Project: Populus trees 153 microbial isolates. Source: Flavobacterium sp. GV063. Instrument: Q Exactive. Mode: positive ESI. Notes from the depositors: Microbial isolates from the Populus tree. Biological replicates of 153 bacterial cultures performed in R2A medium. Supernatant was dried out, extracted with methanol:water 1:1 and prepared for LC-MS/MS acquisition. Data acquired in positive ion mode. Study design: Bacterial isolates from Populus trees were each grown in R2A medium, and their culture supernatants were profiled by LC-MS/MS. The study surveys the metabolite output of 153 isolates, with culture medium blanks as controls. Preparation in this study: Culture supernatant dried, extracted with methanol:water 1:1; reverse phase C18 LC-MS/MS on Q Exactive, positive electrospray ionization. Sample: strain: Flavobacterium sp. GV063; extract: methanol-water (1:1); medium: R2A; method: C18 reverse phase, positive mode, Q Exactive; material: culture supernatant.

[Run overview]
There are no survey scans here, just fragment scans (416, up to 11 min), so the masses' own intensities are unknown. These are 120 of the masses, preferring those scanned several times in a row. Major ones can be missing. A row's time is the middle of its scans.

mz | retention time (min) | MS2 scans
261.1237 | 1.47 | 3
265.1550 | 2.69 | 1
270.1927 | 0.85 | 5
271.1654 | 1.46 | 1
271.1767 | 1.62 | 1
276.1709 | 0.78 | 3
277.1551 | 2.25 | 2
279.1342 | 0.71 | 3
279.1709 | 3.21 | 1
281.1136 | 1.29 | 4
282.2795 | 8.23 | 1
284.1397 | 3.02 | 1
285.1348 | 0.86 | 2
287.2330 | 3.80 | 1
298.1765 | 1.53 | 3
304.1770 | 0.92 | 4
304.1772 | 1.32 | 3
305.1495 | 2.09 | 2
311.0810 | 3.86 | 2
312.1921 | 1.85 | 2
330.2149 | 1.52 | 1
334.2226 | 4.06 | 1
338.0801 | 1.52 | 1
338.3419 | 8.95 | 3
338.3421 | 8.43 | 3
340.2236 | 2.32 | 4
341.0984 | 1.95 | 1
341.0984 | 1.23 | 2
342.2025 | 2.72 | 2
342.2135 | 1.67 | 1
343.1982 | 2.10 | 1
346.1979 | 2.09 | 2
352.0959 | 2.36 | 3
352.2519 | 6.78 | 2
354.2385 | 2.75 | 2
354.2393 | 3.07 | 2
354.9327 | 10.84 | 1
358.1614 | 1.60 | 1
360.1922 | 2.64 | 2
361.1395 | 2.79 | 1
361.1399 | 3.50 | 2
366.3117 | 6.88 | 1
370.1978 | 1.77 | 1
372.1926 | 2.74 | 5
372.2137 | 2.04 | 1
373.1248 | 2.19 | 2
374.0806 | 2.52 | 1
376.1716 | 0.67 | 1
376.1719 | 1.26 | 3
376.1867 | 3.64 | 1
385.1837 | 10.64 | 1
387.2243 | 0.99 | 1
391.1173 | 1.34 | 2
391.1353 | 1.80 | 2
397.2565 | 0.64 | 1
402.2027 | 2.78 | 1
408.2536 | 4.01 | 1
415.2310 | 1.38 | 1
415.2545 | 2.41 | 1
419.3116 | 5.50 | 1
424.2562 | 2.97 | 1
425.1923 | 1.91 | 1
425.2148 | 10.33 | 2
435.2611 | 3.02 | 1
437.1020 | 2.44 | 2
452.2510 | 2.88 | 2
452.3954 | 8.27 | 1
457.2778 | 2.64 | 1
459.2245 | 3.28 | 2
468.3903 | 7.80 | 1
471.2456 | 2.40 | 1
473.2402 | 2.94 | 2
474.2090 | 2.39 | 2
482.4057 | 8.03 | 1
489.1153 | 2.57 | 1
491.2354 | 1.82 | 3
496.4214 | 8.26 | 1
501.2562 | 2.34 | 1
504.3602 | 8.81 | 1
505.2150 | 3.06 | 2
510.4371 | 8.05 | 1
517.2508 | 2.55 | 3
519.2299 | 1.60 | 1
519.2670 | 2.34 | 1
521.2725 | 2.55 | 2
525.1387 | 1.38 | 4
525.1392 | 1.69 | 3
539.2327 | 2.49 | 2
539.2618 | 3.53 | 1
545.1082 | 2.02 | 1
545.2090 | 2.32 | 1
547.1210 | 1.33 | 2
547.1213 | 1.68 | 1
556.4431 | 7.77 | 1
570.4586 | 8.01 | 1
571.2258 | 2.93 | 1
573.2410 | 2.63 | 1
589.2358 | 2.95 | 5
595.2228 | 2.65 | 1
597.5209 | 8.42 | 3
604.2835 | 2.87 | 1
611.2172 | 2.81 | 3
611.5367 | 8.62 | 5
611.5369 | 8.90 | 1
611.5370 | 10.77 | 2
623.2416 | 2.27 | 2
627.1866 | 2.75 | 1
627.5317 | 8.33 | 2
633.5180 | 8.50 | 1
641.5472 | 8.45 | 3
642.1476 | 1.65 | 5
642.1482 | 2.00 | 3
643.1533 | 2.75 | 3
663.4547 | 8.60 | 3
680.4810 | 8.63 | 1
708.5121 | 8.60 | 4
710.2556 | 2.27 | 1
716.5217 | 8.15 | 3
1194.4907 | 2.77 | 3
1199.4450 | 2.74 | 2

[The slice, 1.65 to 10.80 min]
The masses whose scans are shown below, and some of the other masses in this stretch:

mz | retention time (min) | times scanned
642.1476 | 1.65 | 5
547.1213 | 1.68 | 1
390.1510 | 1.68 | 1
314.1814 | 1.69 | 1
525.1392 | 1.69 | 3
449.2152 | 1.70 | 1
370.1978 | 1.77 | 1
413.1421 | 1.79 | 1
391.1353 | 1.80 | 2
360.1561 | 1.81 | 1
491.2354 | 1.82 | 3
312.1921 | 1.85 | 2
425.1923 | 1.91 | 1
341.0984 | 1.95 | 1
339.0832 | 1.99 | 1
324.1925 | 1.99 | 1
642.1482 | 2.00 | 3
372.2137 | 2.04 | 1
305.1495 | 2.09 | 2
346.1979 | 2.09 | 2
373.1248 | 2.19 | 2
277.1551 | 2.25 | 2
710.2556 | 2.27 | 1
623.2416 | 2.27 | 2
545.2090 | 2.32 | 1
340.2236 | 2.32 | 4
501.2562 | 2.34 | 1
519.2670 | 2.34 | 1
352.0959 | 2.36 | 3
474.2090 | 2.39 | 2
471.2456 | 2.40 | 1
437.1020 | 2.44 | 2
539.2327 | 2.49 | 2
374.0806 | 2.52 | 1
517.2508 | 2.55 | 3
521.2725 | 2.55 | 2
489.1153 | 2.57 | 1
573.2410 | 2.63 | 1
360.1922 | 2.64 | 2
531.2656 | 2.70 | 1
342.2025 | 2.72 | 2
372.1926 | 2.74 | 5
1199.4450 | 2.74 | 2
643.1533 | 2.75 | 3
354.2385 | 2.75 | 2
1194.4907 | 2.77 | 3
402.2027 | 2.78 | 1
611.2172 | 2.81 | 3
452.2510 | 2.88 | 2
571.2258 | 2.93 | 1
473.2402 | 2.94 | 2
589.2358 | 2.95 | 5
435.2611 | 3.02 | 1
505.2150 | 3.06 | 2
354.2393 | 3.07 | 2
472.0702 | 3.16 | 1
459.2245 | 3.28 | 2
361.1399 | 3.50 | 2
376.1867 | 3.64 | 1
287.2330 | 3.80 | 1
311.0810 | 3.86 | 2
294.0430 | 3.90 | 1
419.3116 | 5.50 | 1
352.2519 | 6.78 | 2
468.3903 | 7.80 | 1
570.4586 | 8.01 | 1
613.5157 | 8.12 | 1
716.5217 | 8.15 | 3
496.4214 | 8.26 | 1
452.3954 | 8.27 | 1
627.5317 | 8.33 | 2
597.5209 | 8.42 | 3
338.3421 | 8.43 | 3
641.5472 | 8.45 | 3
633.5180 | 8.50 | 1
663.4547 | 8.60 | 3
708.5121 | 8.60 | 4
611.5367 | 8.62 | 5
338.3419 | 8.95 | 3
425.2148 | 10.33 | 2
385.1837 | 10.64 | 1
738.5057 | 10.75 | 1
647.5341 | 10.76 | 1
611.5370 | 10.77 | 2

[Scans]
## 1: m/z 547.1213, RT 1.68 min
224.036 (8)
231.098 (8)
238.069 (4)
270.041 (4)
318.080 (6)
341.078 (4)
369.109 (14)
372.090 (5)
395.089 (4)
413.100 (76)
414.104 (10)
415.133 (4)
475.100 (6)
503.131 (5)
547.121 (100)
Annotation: Formula candidates: C16H29N4O13P2+, score 0.22.

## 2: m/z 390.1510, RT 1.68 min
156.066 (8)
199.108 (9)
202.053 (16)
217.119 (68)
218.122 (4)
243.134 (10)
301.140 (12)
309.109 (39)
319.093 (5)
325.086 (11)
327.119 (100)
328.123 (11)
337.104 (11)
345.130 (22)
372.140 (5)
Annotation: Ion C15H24N3O9+, likely [M+H]+ of C15H23N3O9; structure open. Estimated probability 0.85.
Peak assignments: 372.140 C15H22N3O8+; 345.130 C14H21N2O8+; 337.104 C15H17N2O7+; 327.119 C14H19N2O7+; 319.093 C15H15N2O6+; 309.109 C14H17N2O6+; 301.140 C13H21N2O6+; 243.134 C11H19N2O4+; 217.119 C9H17N2O4+; 199.108 C9H15N2O3+; 156.066 C7H10NO3+

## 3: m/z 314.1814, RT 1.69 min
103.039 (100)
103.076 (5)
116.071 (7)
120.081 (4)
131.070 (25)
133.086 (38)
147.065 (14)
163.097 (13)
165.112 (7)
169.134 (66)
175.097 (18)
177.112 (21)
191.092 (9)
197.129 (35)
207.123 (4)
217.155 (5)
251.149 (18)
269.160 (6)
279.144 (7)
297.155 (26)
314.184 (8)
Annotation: Ion C12H28NO8+, likely [M+NH4]+ of C12H24O8; structure open. Estimated probability 0.96.
Peak assignments: 314.184 precursor; 297.155 C12H25O8+; 279.144 C12H23O7+; 269.160 C11H25O7+; 251.149 C11H23O6+; 207.123 C9H19O5+; 177.112 C8H17O4+; 165.112 C7H17O4+; 163.097 C7H15O4+; 147.065 C6H11O4+; 133.086 C6H13O3+; 131.070 C6H11O3+; 103.076 C5H11O2+; 103.039 C4H7O3+

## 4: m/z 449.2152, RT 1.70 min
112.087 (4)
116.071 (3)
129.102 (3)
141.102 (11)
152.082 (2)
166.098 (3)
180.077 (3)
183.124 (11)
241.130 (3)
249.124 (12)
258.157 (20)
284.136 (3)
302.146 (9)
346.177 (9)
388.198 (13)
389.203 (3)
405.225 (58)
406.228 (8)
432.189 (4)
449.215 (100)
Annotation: Ion C20H29N6O6+, likely [M+H]+ of C20H28N6O6; structure open. Estimated probability 0.97.
Peak assignments: 449.215 precursor; 432.189 C20H26N5O6+; 405.225 C19H29N6O4+; 388.198 C19H26N5O4+; 346.177 C18H24N3O4+; 302.146 C11H20N5O5+; 284.136 C11H18N5O4+; 258.157 C10H20N5O3+; 249.124 C13H17N2O3+; 241.130 C10H17N4O3+; 183.124 C8H15N4O+; 180.077 C8H10N3O2+; 166.098 C8H12N3O+; 152.082 C7H10N3O+; 141.102 C7H13N2O+; 129.102 C6H13N2O+; 116.071 C5H10NO2+; 112.087 C5H10N3+

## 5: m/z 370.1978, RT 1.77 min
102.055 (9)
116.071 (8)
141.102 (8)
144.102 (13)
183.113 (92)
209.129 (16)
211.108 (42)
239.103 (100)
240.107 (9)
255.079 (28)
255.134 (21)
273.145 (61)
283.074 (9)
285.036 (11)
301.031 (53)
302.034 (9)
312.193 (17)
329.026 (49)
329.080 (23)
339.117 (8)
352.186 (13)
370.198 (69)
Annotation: Ion C17H28N3O6+, likely [M+H]+ of C17H27N3O6; structure open. Estimated probability 0.95.
Peak assignments: 370.198 precursor; 352.186 C17H26N3O5+; 312.193 C15H26N3O4+; 273.145 C12H21N2O5+; 255.134 C12H19N2O4+; 239.103 C11H15N2O4+; 211.108 C10H15N2O3+; 209.129 C11H17N2O2+; 183.113 C9H15N2O2+; 144.102 C7H14NO2+; 141.102 C7H13N2O+; 116.071 C5H10NO2+; 102.055 C4H8NO2+

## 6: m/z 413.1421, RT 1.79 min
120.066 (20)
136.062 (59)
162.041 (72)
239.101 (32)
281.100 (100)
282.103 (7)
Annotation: Formula C15H20N6O8, ion [M+H]+. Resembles N6-Threonylcarbamoyladenosine (CC(O)C(NC(=O)Nc1ncnc2c1ncn2C1OC(CO)C(O)C1O)C(=O)O) but not peak for peak; possibly an isomer.
Peak assignments: 281.100 C10H13N6O4+; 162.041 C6H4N5O+; 136.062 C5H6N5+; 120.066 C4H10NO3+

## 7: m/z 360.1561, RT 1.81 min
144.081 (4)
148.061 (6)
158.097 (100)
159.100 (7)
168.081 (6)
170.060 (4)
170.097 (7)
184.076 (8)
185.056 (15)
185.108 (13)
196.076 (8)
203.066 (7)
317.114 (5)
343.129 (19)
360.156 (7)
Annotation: Ion C18H22N3O5+, likely [M+H]+ of C18H21N3O5; structure open. Estimated probability 1.00.
Candidates for C18H21N3O5 [M+H]+, with the chance of each: CC1NC(C(=O)NC(CCC(=O)O)C(=O)O)Cc2c1[nH]c1ccccc21 (in silico) 14%; none of these 86%
Peak assignments: 360.156 precursor; 343.129 C18H19N2O5+; 317.114 C16H17N2O5+; 203.066 C7H11N2O5+; 196.076 C13H10NO+; 185.108 C12H13N2+; 185.056 C7H9N2O4+; 184.076 C12H10NO+; 170.097 C12H12N+; 170.060 C11H8NO+; 168.081 C12H10N+; 158.097 C11H12N+; 148.061 C5H10NO4+; 144.081 C10H10N+

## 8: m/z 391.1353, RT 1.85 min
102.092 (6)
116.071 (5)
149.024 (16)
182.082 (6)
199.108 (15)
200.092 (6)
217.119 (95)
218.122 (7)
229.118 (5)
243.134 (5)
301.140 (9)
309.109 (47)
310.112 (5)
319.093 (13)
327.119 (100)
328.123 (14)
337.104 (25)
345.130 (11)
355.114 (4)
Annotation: Ion C15H23N2O10+, likely [M+H]+ of C15H22N2O10; structure open. Estimated probability 0.87. Likely class: Carboxylic acids and derivatives.
Peak assignments: 355.114 C15H19N2O8+; 345.130 C14H21N2O8+; 337.104 C15H17N2O7+; 327.119 C14H19N2O7+; 319.093 C15H15N2O6+; 309.109 C14H17N2O6+; 301.140 C13H21N2O6+; 243.134 C11H19N2O4+; 229.118 C10H17N2O4+; 217.119 C9H17N2O4+; 200.092 C9H14NO4+; 199.108 C9H15N2O3+; 182.082 C9H12NO3+; 149.024 C8H5O3+; 116.071 C5H10NO2+; 102.092 C5H12NO+

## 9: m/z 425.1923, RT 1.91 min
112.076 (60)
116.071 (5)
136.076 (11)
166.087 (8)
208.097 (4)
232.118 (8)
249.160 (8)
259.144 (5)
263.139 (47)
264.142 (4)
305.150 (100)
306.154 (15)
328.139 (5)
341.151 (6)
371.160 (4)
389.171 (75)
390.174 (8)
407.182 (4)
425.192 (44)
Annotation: Ion C20H29N2O8+, likely [M+H]+ of C20H28N2O8; structure open. Estimated probability 0.99.
Peak assignments: 425.192 precursor; 407.182 C20H27N2O7+; 389.171 C20H25N2O6+; 371.160 C20H23N2O5+; 341.151 C19H21N2O4+; 328.139 C15H22NO7+; 305.150 C16H21N2O4+; 263.139 C14H19N2O3+; 259.144 C15H19N2O2+; 249.160 C14H21N2O2+; 232.118 C10H18NO5+; 208.097 C11H14NO3+; 166.087 C9H12NO2+; 136.076 C8H10NO+; 116.071 C5H10NO2+; 112.076 C6H10NO+

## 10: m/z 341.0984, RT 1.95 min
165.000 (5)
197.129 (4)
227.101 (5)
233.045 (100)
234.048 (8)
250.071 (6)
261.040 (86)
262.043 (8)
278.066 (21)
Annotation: The ion is C14H17N2O8+. Estimated probability 0.95.
Peak assignments: 278.066 C13H12NO6+; 261.040 C13H9O6+; 250.071 C12H12NO5+; 233.045 C12H9O5+

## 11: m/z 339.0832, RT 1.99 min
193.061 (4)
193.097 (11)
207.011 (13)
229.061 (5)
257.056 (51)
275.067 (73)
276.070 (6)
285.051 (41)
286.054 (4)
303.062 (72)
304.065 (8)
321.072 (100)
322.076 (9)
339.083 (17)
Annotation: Mass differences fit H2O to 321.072, 2 H2O to 303.062, 3 H2O to 285.051, CH2O2 + H2O to 275.067. Formula candidates: C14H15N2O8+, score 0.51. Top candidate: [M+H]+ of C14H14N2O8. Under C14H15N2O8+: assigned product ions: 321.072 C14H13N2O7+, 303.062 C14H11N2O6+, 285.051 C14H9N2O5+, 275.067 C13H11N2O5+, 257.056 C13H9N2O4+, 229.061 C12H9N2O3+, 193.097 C10H13N2O2+, 193.061 C9H9N2O3+.

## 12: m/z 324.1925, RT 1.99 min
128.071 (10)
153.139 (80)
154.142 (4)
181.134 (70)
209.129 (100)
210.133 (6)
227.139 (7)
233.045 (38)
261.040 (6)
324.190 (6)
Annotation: Ion C16H26N3O4+, likely [M+H]+ of C16H25N3O4; structure open. Estimated probability 0.97. Likely class: Carboxylic acids and derivatives.
Peak assignments: 324.190 precursor; 227.139 C11H19N2O3+; 209.129 C11H17N2O2+; 181.134 C10H17N2O+; 153.139 C9H17N2+; 128.071 C6H10NO2+

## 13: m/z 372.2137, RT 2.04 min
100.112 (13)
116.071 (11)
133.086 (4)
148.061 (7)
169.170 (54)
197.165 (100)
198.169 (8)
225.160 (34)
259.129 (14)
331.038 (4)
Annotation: Ion C17H30N3O6+, likely [M+H]+ of C17H29N3O6; structure open. Estimated probability 0.95.
Peak assignments: 259.129 C11H19N2O5+; 225.160 C12H21N2O2+; 197.165 C11H21N2O+; 169.170 C10H21N2+; 148.061 C5H10NO4+; 133.086 C6H13O3+; 116.071 C5H10NO2+; 100.112 C6H14N+

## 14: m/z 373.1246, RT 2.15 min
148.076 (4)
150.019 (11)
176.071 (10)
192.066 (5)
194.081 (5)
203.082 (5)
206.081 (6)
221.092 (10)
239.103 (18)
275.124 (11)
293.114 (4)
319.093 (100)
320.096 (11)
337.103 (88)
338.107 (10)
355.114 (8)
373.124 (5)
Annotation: Ion C15H21N2O9+, likely [M+H]+ of C15H20N2O9; structure open. Estimated probability 0.96.
Peak assignments: 373.124 precursor; 355.114 C15H19N2O8+; 337.103 C15H17N2O7+; 319.093 C15H15N2O6+; 293.114 C14H17N2O5+; 275.124 C11H19N2O6+; 239.103 C11H15N2O4+; 221.092 C11H13N2O3+; 206.081 C11H12NO3+; 203.082 C11H11N2O2+; 194.081 C10H12NO3+; 192.066 C10H10NO3+; 176.071 C10H10NO2+; 150.019 C7H4NO3+; 148.076 C9H10NO+

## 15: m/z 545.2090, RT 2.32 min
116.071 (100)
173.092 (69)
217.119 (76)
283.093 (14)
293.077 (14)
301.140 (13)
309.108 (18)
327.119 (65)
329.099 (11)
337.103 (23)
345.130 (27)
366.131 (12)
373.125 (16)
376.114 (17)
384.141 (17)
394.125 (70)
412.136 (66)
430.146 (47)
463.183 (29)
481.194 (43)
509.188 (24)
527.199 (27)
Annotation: Ion C22H33N4O12+, likely [M+H]+ of C22H32N4O12; structure open. Estimated probability 0.99.
Peak assignments: 527.199 C22H31N4O11+; 509.188 C22H29N4O10+; 481.194 C21H29N4O9+; 430.146 C17H24N3O10+; 412.136 C17H22N3O9+; 394.125 C17H20N3O8+; 384.141 C16H22N3O8+; 376.114 C19H20O8+•; 373.125 C15H21N2O9+; 345.130 C14H21N2O8+; 337.103 C15H17N2O7+; 329.099 C13H17N2O8+; 327.119 C14H19N2O7+; 309.108 C14H17N2O6+; 301.140 C13H21N2O6+; 293.077 C13H13N2O6+; 283.093 C12H15N2O6+; 217.119 C9H17N2O4+; 173.092 C7H13N2O3+; 116.071 C5H10NO2+

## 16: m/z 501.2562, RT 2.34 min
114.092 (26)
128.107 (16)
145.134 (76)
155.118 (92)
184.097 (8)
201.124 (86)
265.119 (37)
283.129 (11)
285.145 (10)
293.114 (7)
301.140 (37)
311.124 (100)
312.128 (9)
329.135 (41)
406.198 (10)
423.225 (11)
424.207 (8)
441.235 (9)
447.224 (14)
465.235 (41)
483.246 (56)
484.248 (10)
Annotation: Ion C22H37N4O9+, likely [M+H]+ of C22H36N4O9; structure open. Estimated probability 0.95.
Peak assignments: 483.246 C22H35N4O8+; 465.235 C22H33N4O7+; 447.224 C22H31N4O6+; 441.235 C20H33N4O7+; 424.207 C20H30N3O7+; 423.225 C20H31N4O6+; 406.198 C20H28N3O6+; 329.135 C14H21N2O7+; 311.124 C14H19N2O6+; 301.140 C13H21N2O6+; 293.114 C14H17N2O5+; 285.145 C13H21N2O5+; 283.129 C13H19N2O5+; 265.119 C13H17N2O4+; 201.124 C9H17N2O3+; 184.097 C9H14NO3+; 155.118 C8H15N2O+; 145.134 C7H17N2O+; 128.107 C7H14NO+; 114.092 C6H12NO+

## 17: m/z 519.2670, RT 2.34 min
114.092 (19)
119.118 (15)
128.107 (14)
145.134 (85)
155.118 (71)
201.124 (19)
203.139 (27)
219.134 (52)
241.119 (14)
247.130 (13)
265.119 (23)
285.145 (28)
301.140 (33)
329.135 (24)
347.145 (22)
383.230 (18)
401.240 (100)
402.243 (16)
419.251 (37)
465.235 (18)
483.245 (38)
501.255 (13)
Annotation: Ion C22H39N4O10+, likely [M+H]+ of C22H38N4O10; structure open. Estimated probability 0.98. Likely class: Fatty Acyls.
Peak assignments: 501.255 C22H37N4O9+; 483.245 C22H35N4O8+; 465.235 C22H33N4O7+; 419.251 C18H35N4O7+; 401.240 C18H33N4O6+; 383.230 C18H31N4O5+; 347.145 C14H23N2O8+; 329.135 C14H21N2O7+; 301.140 C13H21N2O6+; 285.145 C13H21N2O5+; 265.119 C13H17N2O4+; 247.130 C10H19N2O5+; 241.119 C11H17N2O4+; 219.134 C9H19N2O4+; 203.139 C9H19N2O3+; 201.124 C9H17N2O3+; 155.118 C8H15N2O+; 145.134 C7H17N2O+; 128.107 C7H14NO+; 119.118 C5H15N2O+; 114.092 C6H12NO+

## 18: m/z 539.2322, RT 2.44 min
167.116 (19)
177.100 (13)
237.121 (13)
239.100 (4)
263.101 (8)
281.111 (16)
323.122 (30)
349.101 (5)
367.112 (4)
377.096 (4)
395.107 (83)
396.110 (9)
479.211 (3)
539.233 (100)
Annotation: Ion C22H36N4NaO10+, likely [M+Na]+ of C22H36N4O10; structure open. Estimated probability 0.95.
Candidates for C22H36N4O10 [M+Na]+, with the chance of each: CC(=O)NCCCCCNC(=O)C(O)(CC(=O)O)CC(=O)NCCCCCN(O)C(=O)C=CC(=O)O (in silico) 12%; none of these 88%
Peak assignments: 539.233 precursor; 479.211 C20H32N4NaO8+; 395.107 C15H20N2NaO9+; 377.096 C15H18N2NaO8+; 367.112 C14H20N2NaO8+; 349.101 C14H18N2NaO7+; 323.122 C13H20N2NaO6+; 281.111 C11H18N2NaO5+; 263.101 C11H16N2NaO4+; 239.100 C9H16N2NaO4+; 237.121 C10H18N2NaO3+; 177.100 C8H14N2NaO+; 167.116 C7H16N2NaO+

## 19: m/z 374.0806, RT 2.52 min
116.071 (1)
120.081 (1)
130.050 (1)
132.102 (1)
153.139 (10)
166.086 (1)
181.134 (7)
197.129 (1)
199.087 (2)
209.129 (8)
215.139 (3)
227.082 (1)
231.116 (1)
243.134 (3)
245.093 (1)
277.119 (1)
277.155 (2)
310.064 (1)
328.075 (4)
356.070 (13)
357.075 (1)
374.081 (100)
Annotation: Mass differences fit H2O to 356.070, CH2O2 to 328.075. Fragments with one fitting formula: 153.139 C9H17N2+, 120.081 C8H10N+, 116.071 C5H10NO2+.

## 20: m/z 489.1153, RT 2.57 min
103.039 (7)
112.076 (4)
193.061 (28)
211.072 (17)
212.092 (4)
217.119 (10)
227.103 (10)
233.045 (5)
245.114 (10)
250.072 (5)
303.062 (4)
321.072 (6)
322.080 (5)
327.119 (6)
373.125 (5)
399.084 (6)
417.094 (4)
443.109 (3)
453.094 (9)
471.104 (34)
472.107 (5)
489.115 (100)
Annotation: Mass differences fit H2O to 471.104, 2 H2O to 453.094. Formula candidates: C22H21N2O11+, score 0.53. Under C22H21N2O11+: peaks explained: 471.104 C22H19N2O10+, 453.094 C22H17N2O9+, 443.109 C21H19N2O9+, 417.094 C19H17N2O9+, 399.084 C19H15N2O8+, 321.072 C14H13N2O7+, 303.062 C14H11N2O6+, 250.072 C12H12NO5+, 233.045 C12H9O5+, 227.103 C10H15N2O4+, 212.092 C10H14NO4+, 211.072 C9H11N2O4+, 193.061 C9H9N2O3+, 112.076 C6H10NO+, 103.039 C4H7O3+.

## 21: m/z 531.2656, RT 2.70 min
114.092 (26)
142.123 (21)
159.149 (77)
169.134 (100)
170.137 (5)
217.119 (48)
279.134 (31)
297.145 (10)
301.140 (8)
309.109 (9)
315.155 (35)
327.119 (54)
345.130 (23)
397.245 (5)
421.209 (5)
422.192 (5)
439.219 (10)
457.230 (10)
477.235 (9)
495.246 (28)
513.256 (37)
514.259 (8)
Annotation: Ion C23H39N4O10+, likely [M+H]+ of C23H38N4O10; structure open. Estimated probability 0.96.
Peak assignments: 513.256 C23H37N4O9+; 495.246 C23H35N4O8+; 477.235 C23H33N4O7+; 457.230 C20H33N4O8+; 439.219 C20H31N4O7+; 422.192 C20H28N3O7+; 421.209 C20H29N4O6+; 345.130 C14H21N2O8+; 327.119 C14H19N2O7+; 315.155 C14H23N2O6+; 309.109 C14H17N2O6+; 301.140 C13H21N2O6+; 297.145 C14H21N2O5+; 279.134 C14H19N2O4+; 217.119 C9H17N2O4+; 169.134 C9H17N2O+; 159.149 C8H19N2O+; 142.123 C8H16NO+; 114.092 C6H12NO+

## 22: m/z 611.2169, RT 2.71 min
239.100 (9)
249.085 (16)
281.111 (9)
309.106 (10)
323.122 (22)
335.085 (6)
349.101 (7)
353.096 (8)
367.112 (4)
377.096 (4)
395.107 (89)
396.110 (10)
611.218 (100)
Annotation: Ion C24H36N4NaO13+, likely [M+Na]+ of C24H36N4O13; structure open. Estimated probability 0.95.
Peak assignments: 611.218 precursor; 395.107 C15H20N2NaO9+; 377.096 C15H18N2NaO8+; 367.112 C14H20N2NaO8+; 353.096 C13H18N2NaO8+; 349.101 C14H18N2NaO7+; 335.085 C13H16N2NaO7+; 323.122 C13H20N2NaO6+; 309.106 C12H18N2NaO6+; 281.111 C11H18N2NaO5+; 249.085 C10H14N2NaO4+; 239.100 C9H16N2NaO4+

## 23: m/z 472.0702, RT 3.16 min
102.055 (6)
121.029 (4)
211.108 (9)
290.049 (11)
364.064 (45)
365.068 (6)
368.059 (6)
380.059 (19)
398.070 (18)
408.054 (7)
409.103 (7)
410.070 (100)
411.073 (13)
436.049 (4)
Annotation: Mass differences fit C2H2O3 to 398.070. Fragments with one fitting formula: 102.055 C4H8NO2+.

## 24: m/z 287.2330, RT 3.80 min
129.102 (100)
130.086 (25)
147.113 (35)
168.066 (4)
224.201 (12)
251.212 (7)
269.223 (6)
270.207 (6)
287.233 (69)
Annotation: Ion C15H31N2O3+, likely [M+H]+ of C15H30N2O3; structure open. Estimated probability 0.99.
Candidates for C15H30N2O3 [M+H]+, with the chance of each: CC(C)CCCCCC(=O)NC(CCCCN)C(=O)O (in silico) 12%; Lys-C9:0, CCCCCCCCC(=O)NC(CCCCN)C(=O)O (in silico) 3%; none of these 85%
Peak assignments: 287.233 precursor; 270.207 C15H28NO3+; 269.223 C15H29N2O2+; 251.212 C15H27N2O+; 224.201 C14H26NO+; 147.113 C6H15N2O2+; 130.086 C6H12NO2+; 129.102 C6H13N2O+

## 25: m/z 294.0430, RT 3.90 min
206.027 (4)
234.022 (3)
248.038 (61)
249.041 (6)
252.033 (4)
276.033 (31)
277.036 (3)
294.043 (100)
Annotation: Ion C13H12NO5S+, likely [M+H]+ of C13H11NO5S; structure open. Estimated probability 0.80.
Peak assignments: 294.043 precursor; 276.033 C13H10NO4S+; 252.033 C11H10NO4S+; 248.038 C12H10NO3S+; 234.022 C11H8NO3S+; 206.027 C10H8NO2S+

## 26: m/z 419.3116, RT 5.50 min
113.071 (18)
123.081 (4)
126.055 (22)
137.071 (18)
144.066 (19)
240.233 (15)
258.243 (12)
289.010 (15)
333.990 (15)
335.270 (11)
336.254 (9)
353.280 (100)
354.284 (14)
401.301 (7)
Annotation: Ion C21H43N2O6+, likely [M+H]+ of C21H42N2O6; structure open. Estimated probability 0.95.
Peak assignments: 401.301 C21H41N2O5+; 353.280 C20H37N2O3+; 336.254 C20H34NO3+; 335.270 C20H35N2O2+; 258.243 C15H32NO2+; 240.233 C15H30NO+; 144.066 C6H10NO3+; 137.071 C7H9N2O+; 126.055 C6H8NO2+; 123.081 C8H11O+; 113.071 C5H9N2O+

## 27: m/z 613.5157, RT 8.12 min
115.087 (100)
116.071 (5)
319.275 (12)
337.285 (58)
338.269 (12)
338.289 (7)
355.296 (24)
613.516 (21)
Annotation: Ion C35H69N2O6+, likely [M+H]+ of C35H68N2O6; structure open. Estimated probability 0.96. Likely class: Carboxylic acids and derivatives.
Candidates for C35H68N2O6 [M+H]+, with the chance of each: CC(C)CCCCCCCCCC(O)CC(=O)OC(CCCCCCCCCC(C)C)CC(=O)NC(CCCN)C(=O)O (in silico) 13%; none of these 87%
Peak assignments: 613.516 precursor; 355.296 C20H39N2O3+; 338.269 C20H36NO3+; 337.285 C20H37N2O2+; 319.275 C20H35N2O+; 116.071 C5H10NO2+; 115.087 C5H11N2O+

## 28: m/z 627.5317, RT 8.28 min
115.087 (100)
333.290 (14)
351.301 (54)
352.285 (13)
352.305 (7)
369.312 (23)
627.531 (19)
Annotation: Ion C36H71N2O6+, likely [M+H]+ of C36H70N2O6; structure open. Estimated probability 0.90.
Peak assignments: 627.531 precursor; 369.312 C21H41N2O3+; 352.285 C21H38NO3+; 351.301 C21H39N2O2+; 333.290 C21H37N2O+; 115.087 C5H11N2O+

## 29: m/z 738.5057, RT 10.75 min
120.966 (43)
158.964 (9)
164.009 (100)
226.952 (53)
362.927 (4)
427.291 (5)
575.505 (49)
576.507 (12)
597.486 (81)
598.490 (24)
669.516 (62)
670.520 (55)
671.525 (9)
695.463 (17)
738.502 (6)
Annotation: Ion C39H74NNaO8P+, likely [M+Na]+ of C39H74NO8P; structure open. Estimated probability 0.94. Likely class: Glycerophospholipids.
Peak assignments: 738.502 precursor; 695.463 C37H69NaO8P+; 670.520 C38H73NO6P+; 575.505 C37H67O4+; 164.009 C2H8NNaO4P+

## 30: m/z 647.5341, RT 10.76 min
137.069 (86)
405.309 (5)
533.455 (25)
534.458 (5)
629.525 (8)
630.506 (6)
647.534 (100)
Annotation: Ion C37H72N2NaO5+, likely [M+Na]+ of C37H72N2O5; structure open. Estimated probability 0.94. Likely class: Carboxylic acids and derivatives.
Peak assignments: 647.534 precursor; 630.506 C37H69NNaO5+; 629.525 C37H70N2NaO4+; 405.309 C22H42N2NaO3+; 137.069 C5H10N2NaO+

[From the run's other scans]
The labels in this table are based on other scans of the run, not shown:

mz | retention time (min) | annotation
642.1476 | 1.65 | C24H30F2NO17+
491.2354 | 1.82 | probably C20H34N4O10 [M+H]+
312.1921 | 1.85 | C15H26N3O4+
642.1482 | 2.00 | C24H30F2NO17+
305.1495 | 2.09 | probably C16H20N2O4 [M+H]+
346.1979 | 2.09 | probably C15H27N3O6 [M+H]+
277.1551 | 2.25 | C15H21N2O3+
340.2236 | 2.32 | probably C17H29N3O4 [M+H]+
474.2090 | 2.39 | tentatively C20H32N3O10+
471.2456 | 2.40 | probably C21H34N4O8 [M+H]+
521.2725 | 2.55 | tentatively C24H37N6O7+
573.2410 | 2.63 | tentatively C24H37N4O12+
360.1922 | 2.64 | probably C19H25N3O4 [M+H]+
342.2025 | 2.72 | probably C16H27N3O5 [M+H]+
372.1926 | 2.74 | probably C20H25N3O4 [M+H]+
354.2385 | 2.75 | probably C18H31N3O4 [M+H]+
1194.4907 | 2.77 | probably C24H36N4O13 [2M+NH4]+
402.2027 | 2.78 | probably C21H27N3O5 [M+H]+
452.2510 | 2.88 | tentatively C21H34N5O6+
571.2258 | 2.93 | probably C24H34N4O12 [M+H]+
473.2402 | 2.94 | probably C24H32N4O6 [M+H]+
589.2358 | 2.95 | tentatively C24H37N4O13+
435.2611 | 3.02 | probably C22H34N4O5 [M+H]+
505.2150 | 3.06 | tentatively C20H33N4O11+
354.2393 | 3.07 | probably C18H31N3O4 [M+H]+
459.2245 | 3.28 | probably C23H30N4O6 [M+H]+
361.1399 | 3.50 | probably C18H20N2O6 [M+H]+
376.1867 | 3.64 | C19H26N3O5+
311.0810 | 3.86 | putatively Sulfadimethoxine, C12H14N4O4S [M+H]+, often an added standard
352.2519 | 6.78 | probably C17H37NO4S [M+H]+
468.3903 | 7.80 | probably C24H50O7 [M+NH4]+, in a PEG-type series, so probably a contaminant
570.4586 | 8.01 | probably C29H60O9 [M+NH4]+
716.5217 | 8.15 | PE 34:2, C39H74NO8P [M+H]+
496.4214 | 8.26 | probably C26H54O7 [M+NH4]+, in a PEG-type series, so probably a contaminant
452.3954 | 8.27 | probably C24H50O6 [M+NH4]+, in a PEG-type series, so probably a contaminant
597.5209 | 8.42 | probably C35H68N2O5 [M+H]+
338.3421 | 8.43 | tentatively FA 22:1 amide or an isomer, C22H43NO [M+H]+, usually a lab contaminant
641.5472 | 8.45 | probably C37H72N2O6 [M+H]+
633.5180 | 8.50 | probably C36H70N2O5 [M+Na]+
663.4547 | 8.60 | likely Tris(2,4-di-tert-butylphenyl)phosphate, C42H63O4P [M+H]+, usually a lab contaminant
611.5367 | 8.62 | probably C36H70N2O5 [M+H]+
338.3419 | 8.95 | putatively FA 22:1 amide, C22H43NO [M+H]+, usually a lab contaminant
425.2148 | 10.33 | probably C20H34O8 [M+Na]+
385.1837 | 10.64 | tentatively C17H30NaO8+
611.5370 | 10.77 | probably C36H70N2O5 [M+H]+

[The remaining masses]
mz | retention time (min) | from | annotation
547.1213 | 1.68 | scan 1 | unlabelled
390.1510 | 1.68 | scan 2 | probably C15H23N3O9 [M+H]+
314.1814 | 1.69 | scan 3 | probably C12H24O8 [M+NH4]+
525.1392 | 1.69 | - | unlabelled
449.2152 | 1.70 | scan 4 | probably C20H28N6O6 [M+H]+
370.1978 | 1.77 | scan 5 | probably C17H27N3O6 [M+H]+
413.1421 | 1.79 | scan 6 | tentatively N6-Threonylcarbamoyladenosine or an isomer, C15H20N6O8 [M+H]+
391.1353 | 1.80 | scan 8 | probably C15H22N2O10 [M+H]+
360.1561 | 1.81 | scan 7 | probably C18H21N3O5 [M+H]+
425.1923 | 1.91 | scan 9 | probably C20H28N2O8 [M+H]+
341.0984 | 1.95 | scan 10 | C14H17N2O8+
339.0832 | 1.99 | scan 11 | unlabelled
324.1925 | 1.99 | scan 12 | probably C16H25N3O4 [M+H]+
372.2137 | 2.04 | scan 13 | probably C17H29N3O6 [M+H]+
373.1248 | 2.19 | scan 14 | probably C15H20N2O9 [M+H]+
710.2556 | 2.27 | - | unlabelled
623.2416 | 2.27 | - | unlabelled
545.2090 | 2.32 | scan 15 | probably C22H32N4O12 [M+H]+
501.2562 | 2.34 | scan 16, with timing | probably [M+H-H2O]+ of the molecule that gives 519.2670 (C22H38N4O10)
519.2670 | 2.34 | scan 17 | probably C22H38N4O10 [M+H]+
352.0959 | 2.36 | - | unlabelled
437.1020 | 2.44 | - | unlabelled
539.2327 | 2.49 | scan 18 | probably C22H36N4O10 [M+Na]+
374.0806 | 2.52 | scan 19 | unlabelled
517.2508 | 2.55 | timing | probably [M+H]+ of the molecule that gives 539.2327 (C22H36N4O10)
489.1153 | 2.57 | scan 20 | unlabelled
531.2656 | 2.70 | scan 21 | probably C23H38N4O10 [M+H]+
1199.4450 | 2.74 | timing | probably [2M+Na]+ of the molecule that gives 611.2172 (C24H36N4O13)
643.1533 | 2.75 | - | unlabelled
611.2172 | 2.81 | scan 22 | probably C24H36N4O13 [M+Na]+
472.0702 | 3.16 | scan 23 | unlabelled
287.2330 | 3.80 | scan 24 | probably C15H30N2O3 [M+H]+
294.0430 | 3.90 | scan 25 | probably C13H11NO5S [M+H]+
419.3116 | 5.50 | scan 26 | probably C21H42N2O6 [M+H]+
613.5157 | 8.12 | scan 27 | probably C35H68N2O6 [M+H]+
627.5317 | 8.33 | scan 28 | probably C36H70N2O6 [M+H]+
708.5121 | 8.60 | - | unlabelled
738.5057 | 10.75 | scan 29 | probably C39H74NO8P [M+Na]+
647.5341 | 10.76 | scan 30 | probably C37H72N2O5 [M+Na]+

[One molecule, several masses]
- At 2.34 min, 2 masses probably come from one molecule, C22H38N4O10: 519.2670 [M+H]+ and 501.2562 [M+H-H2O]+.
- At 2.49 min, 2 masses probably come from one molecule, C22H36N4O10: 539.2327 [M+Na]+ and 517.2508 [M+H]+.
- At 2.81 min, 2 masses probably come from one molecule, C24H36N4O13: 611.2172 [M+Na]+ and 1199.4450 [2M+Na]+.